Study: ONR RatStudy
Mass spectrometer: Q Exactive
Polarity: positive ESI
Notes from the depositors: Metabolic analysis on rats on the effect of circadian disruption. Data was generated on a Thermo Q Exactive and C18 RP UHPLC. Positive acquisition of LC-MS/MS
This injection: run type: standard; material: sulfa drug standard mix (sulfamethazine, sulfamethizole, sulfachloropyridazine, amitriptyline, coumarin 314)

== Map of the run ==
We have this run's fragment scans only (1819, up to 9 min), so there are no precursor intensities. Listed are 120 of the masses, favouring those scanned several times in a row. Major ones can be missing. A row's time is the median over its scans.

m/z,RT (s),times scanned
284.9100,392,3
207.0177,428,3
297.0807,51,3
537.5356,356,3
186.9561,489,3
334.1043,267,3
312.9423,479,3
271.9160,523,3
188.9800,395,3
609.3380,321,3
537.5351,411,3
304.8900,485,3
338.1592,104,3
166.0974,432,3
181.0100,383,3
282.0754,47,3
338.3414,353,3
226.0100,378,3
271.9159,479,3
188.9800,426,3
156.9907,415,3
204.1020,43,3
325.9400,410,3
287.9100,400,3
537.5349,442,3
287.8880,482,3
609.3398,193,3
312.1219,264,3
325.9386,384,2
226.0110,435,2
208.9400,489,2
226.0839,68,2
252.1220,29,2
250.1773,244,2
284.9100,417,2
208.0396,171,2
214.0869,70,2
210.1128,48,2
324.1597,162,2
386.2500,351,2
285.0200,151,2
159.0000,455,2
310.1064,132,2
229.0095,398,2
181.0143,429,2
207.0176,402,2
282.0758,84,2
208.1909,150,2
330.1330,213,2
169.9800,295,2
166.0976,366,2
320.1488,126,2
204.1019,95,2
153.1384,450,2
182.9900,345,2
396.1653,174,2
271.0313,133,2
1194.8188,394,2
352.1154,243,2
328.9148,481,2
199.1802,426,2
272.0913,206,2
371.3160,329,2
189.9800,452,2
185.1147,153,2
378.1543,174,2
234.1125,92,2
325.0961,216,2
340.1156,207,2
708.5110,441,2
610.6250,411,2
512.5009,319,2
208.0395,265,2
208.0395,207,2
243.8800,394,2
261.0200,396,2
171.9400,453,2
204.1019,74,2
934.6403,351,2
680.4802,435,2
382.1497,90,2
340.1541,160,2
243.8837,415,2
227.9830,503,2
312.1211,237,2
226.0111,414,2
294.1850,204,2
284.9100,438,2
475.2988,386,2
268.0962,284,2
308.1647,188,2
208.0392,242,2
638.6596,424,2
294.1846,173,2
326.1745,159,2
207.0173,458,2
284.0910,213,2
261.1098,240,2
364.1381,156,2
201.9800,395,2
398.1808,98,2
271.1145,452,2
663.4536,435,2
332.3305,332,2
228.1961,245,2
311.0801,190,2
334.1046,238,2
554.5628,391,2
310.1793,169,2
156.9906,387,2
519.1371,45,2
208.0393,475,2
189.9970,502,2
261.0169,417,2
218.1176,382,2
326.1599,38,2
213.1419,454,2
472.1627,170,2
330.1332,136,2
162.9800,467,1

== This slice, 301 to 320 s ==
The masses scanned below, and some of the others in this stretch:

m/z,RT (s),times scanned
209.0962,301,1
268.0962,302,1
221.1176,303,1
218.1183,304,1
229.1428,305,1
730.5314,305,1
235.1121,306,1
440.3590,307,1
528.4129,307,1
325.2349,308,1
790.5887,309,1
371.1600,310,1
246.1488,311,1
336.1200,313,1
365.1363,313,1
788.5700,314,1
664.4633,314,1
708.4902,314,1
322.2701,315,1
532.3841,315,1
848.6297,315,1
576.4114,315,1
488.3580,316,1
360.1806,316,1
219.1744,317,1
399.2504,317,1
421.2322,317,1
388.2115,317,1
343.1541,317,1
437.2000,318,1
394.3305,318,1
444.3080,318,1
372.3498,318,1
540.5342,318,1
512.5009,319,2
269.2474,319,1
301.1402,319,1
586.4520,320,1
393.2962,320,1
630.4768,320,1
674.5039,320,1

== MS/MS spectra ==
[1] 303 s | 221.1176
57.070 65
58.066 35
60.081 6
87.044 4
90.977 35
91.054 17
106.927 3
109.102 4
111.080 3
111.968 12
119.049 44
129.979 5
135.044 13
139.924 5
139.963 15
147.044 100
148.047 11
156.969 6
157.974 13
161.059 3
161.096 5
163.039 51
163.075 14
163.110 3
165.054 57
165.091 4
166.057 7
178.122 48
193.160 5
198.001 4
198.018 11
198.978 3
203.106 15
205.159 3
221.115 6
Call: C13H17O3+; most likely C13H16O3 as [M+H]+. No structure assigned. Estimated probability 0.92.
Peak formulas, by exact mass: 57.070 = C4H9+ (C9H8O3 lost); 91.054 = C7H7+ (C6H10O3 lost); 109.102 = C8H13+ (C5H4O3 lost); 119.049 = C8H7O+ (C5H10O2 lost); 135.044 = C8H7O2+ (C5H10O lost); 147.044 = C9H7O2+ (C4H10O lost); 161.096 = C11H13O+ (C2H4O2 lost); 163.039 = C9H7O3+ (C4H10 lost); 163.075 = C10H11O2+ (C3H6O lost); 165.054 = C9H9O3+ (C4H8 lost); 203.106 = C13H15O2+ (H2O lost); 221.115 = C13H17O3+ (precursor)
Possible structures for C13H16O3 [M+H]+ (probability): 0.11 butyl (E)-3-(4-hydroxyphenyl)prop-2-enoate, CCCCOC(=O)C=Cc1ccc(O)cc1; 0.05 butan-2-yl (E)-3-(4-hydroxyphenyl)prop-2-enoate, CCC(C)OC(=O)C=Cc1ccc(O)cc1; 0.04 3-(4-butoxyphenyl)prop-2-enoic acid, CCCCOc1ccc(C=CC(=O)O)cc1; 0.80 something else

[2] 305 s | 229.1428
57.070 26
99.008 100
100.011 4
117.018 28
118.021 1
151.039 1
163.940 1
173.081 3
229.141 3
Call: C12H21O4+; most likely C12H20O4 as [M+H]+. No structure assigned. Estimated probability 0.99. Class: Fatty Acyls.
Peak formulas, by exact mass: 57.070 = C4H9+ (C8H12O4 lost); 99.008 = C4H3O3+ (C8H18O lost); 117.018 = C4H5O4+ (C8H16 lost); 229.141 = C12H21O4+ (precursor)

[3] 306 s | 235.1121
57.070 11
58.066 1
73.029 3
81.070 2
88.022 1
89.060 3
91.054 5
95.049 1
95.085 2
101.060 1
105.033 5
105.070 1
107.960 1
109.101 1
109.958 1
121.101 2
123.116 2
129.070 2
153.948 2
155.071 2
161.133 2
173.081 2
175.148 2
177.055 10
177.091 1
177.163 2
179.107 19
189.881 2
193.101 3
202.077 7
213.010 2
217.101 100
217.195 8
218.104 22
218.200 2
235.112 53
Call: C17H15O+; most likely C17H14O as [M+H]+. No structure assigned. Estimated probability 0.75.
Peak formulas, by exact mass: 91.054 = C7H7+ (C10H8O lost); 105.033 = C7H5O+ (C10H10 lost); 217.101 = C17H13+ (H2O lost); 235.112 = C17H15O+ (precursor)

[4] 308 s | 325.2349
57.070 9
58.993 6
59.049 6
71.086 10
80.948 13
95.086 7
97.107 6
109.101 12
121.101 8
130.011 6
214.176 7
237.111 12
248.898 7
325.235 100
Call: Best ion formula, uncertain: C19H33O4+. This scan alone may not settle the call.

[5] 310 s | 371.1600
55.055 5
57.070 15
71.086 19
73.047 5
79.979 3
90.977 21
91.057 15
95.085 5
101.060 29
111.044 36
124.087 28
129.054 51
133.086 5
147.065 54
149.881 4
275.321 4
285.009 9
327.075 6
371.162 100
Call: Small ions: 95.085 C7H11+, 71.086 C5H11+, 57.070 C4H9+, 55.055 C4H7+. Formula: undetermined. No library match.

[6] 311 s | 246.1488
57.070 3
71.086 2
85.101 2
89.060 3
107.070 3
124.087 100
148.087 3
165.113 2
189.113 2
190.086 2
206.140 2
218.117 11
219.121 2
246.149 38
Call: Ion C15H20NO2+; neutral C15H19NO2, RDBE 7; structure open.
Peak formulas, by exact mass: 218.117 = C13H16NO2+ (C2H4 lost); 246.149 = C15H20NO2+ (precursor)

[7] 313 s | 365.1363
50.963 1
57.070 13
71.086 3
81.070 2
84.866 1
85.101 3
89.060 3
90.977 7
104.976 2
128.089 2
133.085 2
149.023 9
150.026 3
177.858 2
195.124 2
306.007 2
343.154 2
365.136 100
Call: [M+Na]+ of C20H22O5; best candidate, uncertain: Di(propylene glycol) dibenzoate, CC(COCC(C)OC(=O)c1ccccc1)OC(=O)c1ccccc1. This ion alone may not settle the call. Estimated probability 0.58.
Peak formulas, by exact mass: 57.070 = C4H9+; 71.086 = C5H11+; 81.070 = C6H9+; 85.101 = C6H13+; 149.023 = C8H5O3+; 365.136 = C20H22NaO5+ (precursor)

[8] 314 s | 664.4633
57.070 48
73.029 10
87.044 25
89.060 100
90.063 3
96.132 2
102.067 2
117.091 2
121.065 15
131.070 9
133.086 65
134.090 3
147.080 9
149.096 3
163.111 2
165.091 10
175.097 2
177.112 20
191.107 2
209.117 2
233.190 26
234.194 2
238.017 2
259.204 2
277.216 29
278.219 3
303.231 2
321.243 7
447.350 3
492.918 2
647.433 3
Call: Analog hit: Nonoxynol-9 | CCCCCCCCCc1ccc(OCCOCCOCCOCCOCCOCCOCCOCCOCCO)cc1 | [M+NH4]+ | delta +30.0106 | +CH2O. That gives C34H62O11 ([M+NH4]+). Treat the relationship as a lead only.
Peak formulas, by exact mass: 57.070 = C4H9+; 87.044 = C4H7O2+; 89.060 = C4H9O2+; 121.065 = C8H9O+; 131.070 = C6H11O3+; 133.086 = C6H13O3+; 147.080 = C10H11O+; 149.096 = C10H13O+; 163.111 = C11H15O+; 165.091 = C10H13O2+; 175.097 = C8H15O4+; 177.112 = C8H17O4+; 191.107 = C12H15O2+; 209.117 = C12H17O3+; 277.216 = C18H29O2+; 303.231 = C20H31O2+; 321.243 = C20H33O3+; 647.433 = C34H63O11+ (NH3 lost)

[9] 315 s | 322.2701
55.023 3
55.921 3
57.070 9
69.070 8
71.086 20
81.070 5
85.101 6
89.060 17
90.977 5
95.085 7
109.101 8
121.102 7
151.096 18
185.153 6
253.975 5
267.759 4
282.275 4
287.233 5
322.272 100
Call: C18H37NNaO2+; most likely C18H37NO2 as [M+Na]+. No structure assigned. This ion alone may not settle the call. Estimated probability 0.76.
Peak formulas, by exact mass: 57.070 = C4H9+; 69.070 = C5H9+; 71.086 = C5H11+; 81.070 = C6H9+; 85.101 = C6H13+; 95.085 = C7H11+; 109.101 = C8H13+; 121.102 = C9H13+; 185.153 = C11H21O2+ (C7H16NNa lost); 322.272 = C18H37NNaO2+ (precursor)

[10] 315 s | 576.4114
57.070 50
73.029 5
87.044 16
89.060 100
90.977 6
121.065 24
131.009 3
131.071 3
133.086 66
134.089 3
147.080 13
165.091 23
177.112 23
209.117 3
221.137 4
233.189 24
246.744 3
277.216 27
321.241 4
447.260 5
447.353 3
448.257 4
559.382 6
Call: [M+NH4]+ of C30H54O9; best candidate, uncertain: Anapoe-X-114, CC(C)(C)CC(C)(C)c1ccc(OCCOCCOCCOCCOCCOCCOCCOCCO)cc1. Estimated probability 0.53.
Peak formulas, by exact mass: 57.070 = C4H9+; 73.029 = C3H5O2+; 87.044 = C4H7O2+; 89.060 = C4H9O2+; 121.065 = C8H9O+; 133.086 = C6H13O3+; 147.080 = C10H11O+; 165.091 = C10H13O2+; 177.112 = C8H17O4+; 221.137 = C10H21O5+; 233.189 = C16H25O+; 277.216 = C18H29O2+; 447.260 = C22H39O9+ (C8H19N lost); 559.382 = C30H55O9+ (NH3 lost)
Possible structures for C30H54O9 [M+NH4]+ (probability): 0.53 Anapoe-X-114, CC(C)(C)CC(C)(C)c1ccc(OCCOCCOCCOCCOCCOCCOCCOCCO)cc1; 0.11 CCCCCCCCc1ccc(OCCOCCOCCOCCOCCOCCOCCOCCO)cc1; 0.36 something else

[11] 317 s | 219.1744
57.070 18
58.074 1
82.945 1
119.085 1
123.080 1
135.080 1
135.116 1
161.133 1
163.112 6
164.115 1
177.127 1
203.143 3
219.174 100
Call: C15H23O+; most likely C15H22O as [M+H]+. No structure assigned. Estimated probability 0.96.
Peak formulas, by exact mass: 57.070 = C4H9+ (C11H14O lost); 119.085 = C9H11+ (C6H12O lost); 135.080 = C9H11O+ (C6H12 lost); 161.133 = C12H17+ (C3H6O lost); 163.112 = C11H15O+ (C4H8 lost); 203.143 = C14H19O+ (CH4 lost); 219.174 = C15H23O+ (precursor)
Possible structures (probability): 0.37 3,5-Di-tert-butylbenzaldehyde, CC(C)(C)c1cc(C=O)cc(C(C)(C)C)c1 as [M+H]+; 0.05 3,5-Di-tert-butyl-4-hydroxybenzyl alcohol, CC(C)(C)c1cc(CO)cc(C(C)(C)C)c1O as [M+H-H2O]+; 0.58 something else

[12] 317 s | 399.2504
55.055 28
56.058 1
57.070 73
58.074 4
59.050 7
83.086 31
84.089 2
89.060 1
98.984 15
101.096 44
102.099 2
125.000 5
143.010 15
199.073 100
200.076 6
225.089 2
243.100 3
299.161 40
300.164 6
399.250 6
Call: The ion is C18H40O7P+. Estimated probability 1.00.
Peak formulas, by exact mass: 55.055 = C4H7+; 57.070 = C4H9+; 59.050 = C3H7O+; 83.086 = C6H11+; 98.984 = H4O4P+; 101.096 = C6H13O+; 125.000 = C2H6O4P+; 143.010 = C2H8O5P+; 199.073 = C6H16O5P+; 299.161 = C12H28O6P+ (C6H12O lost); 399.250 = C18H40O7P+ (precursor)

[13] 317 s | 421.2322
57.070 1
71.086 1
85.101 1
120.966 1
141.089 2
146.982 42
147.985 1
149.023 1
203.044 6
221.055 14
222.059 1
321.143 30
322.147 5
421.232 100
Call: The ion is C18H39NaO7P+. Estimated probability 1.00. Class: Organic phosphoric acids and derivatives.
Peak formulas, by exact mass: 141.089 = C6H14NaO2+; 146.982 = C2H5NaO4P+; 203.044 = C6H13NaO4P+; 221.055 = C6H15NaO5P+; 321.143 = C12H27NaO6P+ (C6H12O lost); 421.232 = C18H39NaO7P+ (precursor)

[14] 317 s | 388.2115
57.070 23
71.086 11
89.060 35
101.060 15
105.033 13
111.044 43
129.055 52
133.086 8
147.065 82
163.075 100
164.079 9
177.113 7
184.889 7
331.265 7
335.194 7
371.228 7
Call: Best ion formula, uncertain: C22H30NO5+. Estimated probability 0.73.
Peak formulas, by exact mass: 57.070 = C4H9+; 71.086 = C5H11+; 101.060 = C5H9O2+; 105.033 = C7H5O+; 111.044 = C6H7O2+; 129.055 = C6H9O3+; 147.065 = C6H11O4+; 163.075 = C10H11O2+

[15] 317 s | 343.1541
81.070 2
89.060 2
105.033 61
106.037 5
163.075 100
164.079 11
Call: Elutes with scan 7, and together they fit one molecule, C20H22O5, as [M+Na]+ there and [M+H]+ here. [M+H]+ of C20H22O5; best candidate, uncertain: Di(propylene glycol) dibenzoate, CC(COCC(C)OC(=O)c1ccccc1)OC(=O)c1ccccc1. Estimated probability 0.61. Class: Benzene and substituted derivatives.
Peak formulas, by exact mass: 105.033 = C7H5O+; 163.075 = C10H11O2+ (C10H12O3 lost)
Possible structures for C20H22O5 [M+H]+ (probability): 0.61 Di(propylene glycol) dibenzoate, CC(COCC(C)OC(=O)c1ccccc1)OC(=O)c1ccccc1; 0.11 2-(2-benzoyloxypropoxy)propyl benzoate, CC(COC(=O)c1ccccc1)OCC(C)OC(=O)c1ccccc1; 0.10 3-(3-benzoyloxypropoxy)propyl benzoate, O=C(OCCCOCCCOC(=O)c1ccccc1)c1ccccc1; 0.09 2-(1-benzoyloxypropan-2-yloxy)propyl benzoate, CC(COC(=O)c1ccccc1)OC(C)COC(=O)c1ccccc1; 0.09 something else

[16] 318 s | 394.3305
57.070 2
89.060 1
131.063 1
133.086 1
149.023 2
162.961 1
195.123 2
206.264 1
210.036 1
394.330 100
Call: Best ion formula, uncertain: C22H45NNaO3+. This ion alone may not settle the call. Estimated probability 0.90.
Peak formulas, by exact mass: 57.070 = C4H9+; 394.330 = C22H45NNaO3+ (precursor)

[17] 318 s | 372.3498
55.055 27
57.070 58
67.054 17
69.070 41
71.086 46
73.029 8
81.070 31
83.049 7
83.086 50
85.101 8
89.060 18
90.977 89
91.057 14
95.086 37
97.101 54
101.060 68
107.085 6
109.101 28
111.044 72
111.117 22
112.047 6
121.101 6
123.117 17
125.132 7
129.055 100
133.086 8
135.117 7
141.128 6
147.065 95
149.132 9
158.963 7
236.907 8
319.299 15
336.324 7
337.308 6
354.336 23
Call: The ion is C22H46NO3+. Estimated probability 0.91.
Peak formulas, by exact mass: 55.055 = C4H7+; 57.070 = C4H9+; 67.054 = C5H7+; 69.070 = C5H9+; 71.086 = C5H11+; 73.029 = C3H5O2+; 81.070 = C6H9+; 83.049 = C5H7O+; 83.086 = C6H11+; 85.101 = C6H13+; 95.086 = C7H11+; 97.101 = C7H13+; 101.060 = C5H9O2+; 107.085 = C8H11+; 109.101 = C8H13+; 111.044 = C6H7O2+; 111.117 = C8H15+; 121.101 = C9H13+; 123.117 = C9H15+; 125.132 = C9H17+; 129.055 = C6H9O3+; 135.117 = C10H15+; 141.128 = C9H17O+; 149.132 = C11H17+; 319.299 = C22H39O+ (2 H2O + NH3 lost); 336.324 = C22H42NO+ (2 H2O lost); 337.308 = C22H41O2+ (H2O + NH3 lost); 354.336 = C22H44NO2+ (H2O lost)

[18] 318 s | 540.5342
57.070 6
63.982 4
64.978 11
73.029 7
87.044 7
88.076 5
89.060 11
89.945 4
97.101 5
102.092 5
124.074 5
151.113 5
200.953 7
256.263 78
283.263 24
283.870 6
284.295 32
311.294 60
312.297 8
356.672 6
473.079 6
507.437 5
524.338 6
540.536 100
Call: The ion is C34H70NO3+. Estimated probability 0.99.
Peak formulas, by exact mass: 57.070 = C4H9+; 73.029 = C3H5O2+; 87.044 = C4H7O2+; 88.076 = C4H10NO+; 97.101 = C7H13+; 102.092 = C5H12NO+; 124.074 = C7H10NO+; 256.263 = C16H34NO+; 283.263 = C18H35O2+; 284.295 = C18H38NO+; 311.294 = C20H39O2+; 540.536 = C34H70NO3+ (precursor)

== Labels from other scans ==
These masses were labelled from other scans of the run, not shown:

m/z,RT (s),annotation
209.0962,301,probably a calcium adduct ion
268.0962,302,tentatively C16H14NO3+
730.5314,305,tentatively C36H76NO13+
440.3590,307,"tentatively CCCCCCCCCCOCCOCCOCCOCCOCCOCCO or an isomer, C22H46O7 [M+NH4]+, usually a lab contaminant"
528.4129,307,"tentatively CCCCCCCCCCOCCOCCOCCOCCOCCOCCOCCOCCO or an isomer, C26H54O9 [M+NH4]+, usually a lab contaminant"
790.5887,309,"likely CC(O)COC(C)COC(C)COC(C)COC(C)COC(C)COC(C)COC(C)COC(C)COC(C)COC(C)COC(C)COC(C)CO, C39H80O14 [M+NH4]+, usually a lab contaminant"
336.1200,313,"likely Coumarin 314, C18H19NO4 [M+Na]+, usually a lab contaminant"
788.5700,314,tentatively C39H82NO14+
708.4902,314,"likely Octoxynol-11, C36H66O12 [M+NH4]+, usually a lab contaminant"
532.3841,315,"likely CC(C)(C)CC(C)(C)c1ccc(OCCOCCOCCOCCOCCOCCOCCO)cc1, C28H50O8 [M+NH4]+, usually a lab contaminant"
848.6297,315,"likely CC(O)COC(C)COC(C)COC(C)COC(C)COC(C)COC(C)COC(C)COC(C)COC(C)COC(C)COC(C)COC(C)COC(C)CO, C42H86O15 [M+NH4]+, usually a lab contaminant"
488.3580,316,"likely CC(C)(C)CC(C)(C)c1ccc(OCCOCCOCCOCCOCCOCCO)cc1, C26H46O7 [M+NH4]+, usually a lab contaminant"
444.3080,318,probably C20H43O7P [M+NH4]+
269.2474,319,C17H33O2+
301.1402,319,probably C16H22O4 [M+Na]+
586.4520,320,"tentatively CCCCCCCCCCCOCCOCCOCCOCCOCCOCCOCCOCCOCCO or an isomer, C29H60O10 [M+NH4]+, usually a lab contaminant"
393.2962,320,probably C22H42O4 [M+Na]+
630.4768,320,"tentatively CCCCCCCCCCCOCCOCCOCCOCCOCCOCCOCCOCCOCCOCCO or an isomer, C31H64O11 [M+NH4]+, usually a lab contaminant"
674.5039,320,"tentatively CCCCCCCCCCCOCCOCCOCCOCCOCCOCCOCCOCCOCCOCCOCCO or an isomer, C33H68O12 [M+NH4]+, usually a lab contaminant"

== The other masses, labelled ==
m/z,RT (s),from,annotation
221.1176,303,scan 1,probably C13H16O3 [M+H]+
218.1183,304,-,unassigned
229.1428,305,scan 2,probably C12H20O4 [M+H]+
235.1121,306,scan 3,probably C17H14O [M+H]+
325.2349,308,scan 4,tentatively C19H33O4+
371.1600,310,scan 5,unassigned
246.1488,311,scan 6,C15H20NO2+
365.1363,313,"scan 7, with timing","probably [M+Na]+ of the molecule that gives 343.1541 (tentatively Di(propylene glycol) dibenzoate), usually a lab contaminant"
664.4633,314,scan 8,probably C34H62O11 [M+NH4]+
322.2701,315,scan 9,probably C18H37NO2 [M+Na]+
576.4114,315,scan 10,"tentatively Anapoe-X-114, C30H54O9 [M+NH4]+, usually a lab contaminant"
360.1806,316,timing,"probably [M+NH4]+ of the molecule that gives 343.1541 (tentatively Di(propylene glycol) dibenzoate), usually a lab contaminant"
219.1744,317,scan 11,probably C15H22O [M+H]+
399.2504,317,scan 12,C18H40O7P+
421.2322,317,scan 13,C18H39NaO7P+
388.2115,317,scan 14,tentatively C22H30NO5+
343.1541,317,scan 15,"tentatively Di(propylene glycol) dibenzoate, C20H22O5 [M+H]+, usually a lab contaminant"
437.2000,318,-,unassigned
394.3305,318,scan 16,tentatively C22H45NNaO3+
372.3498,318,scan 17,C22H46NO3+
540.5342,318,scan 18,C34H70NO3+
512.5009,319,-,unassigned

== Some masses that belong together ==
- At 317 s, 3 masses probably come from one molecule, tentatively Di(propylene glycol) dibenzoate (C20H22O5), usually a lab contaminant: 343.1541 [M+H]+, 365.1363 [M+Na]+ and 360.1806 [M+NH4]+.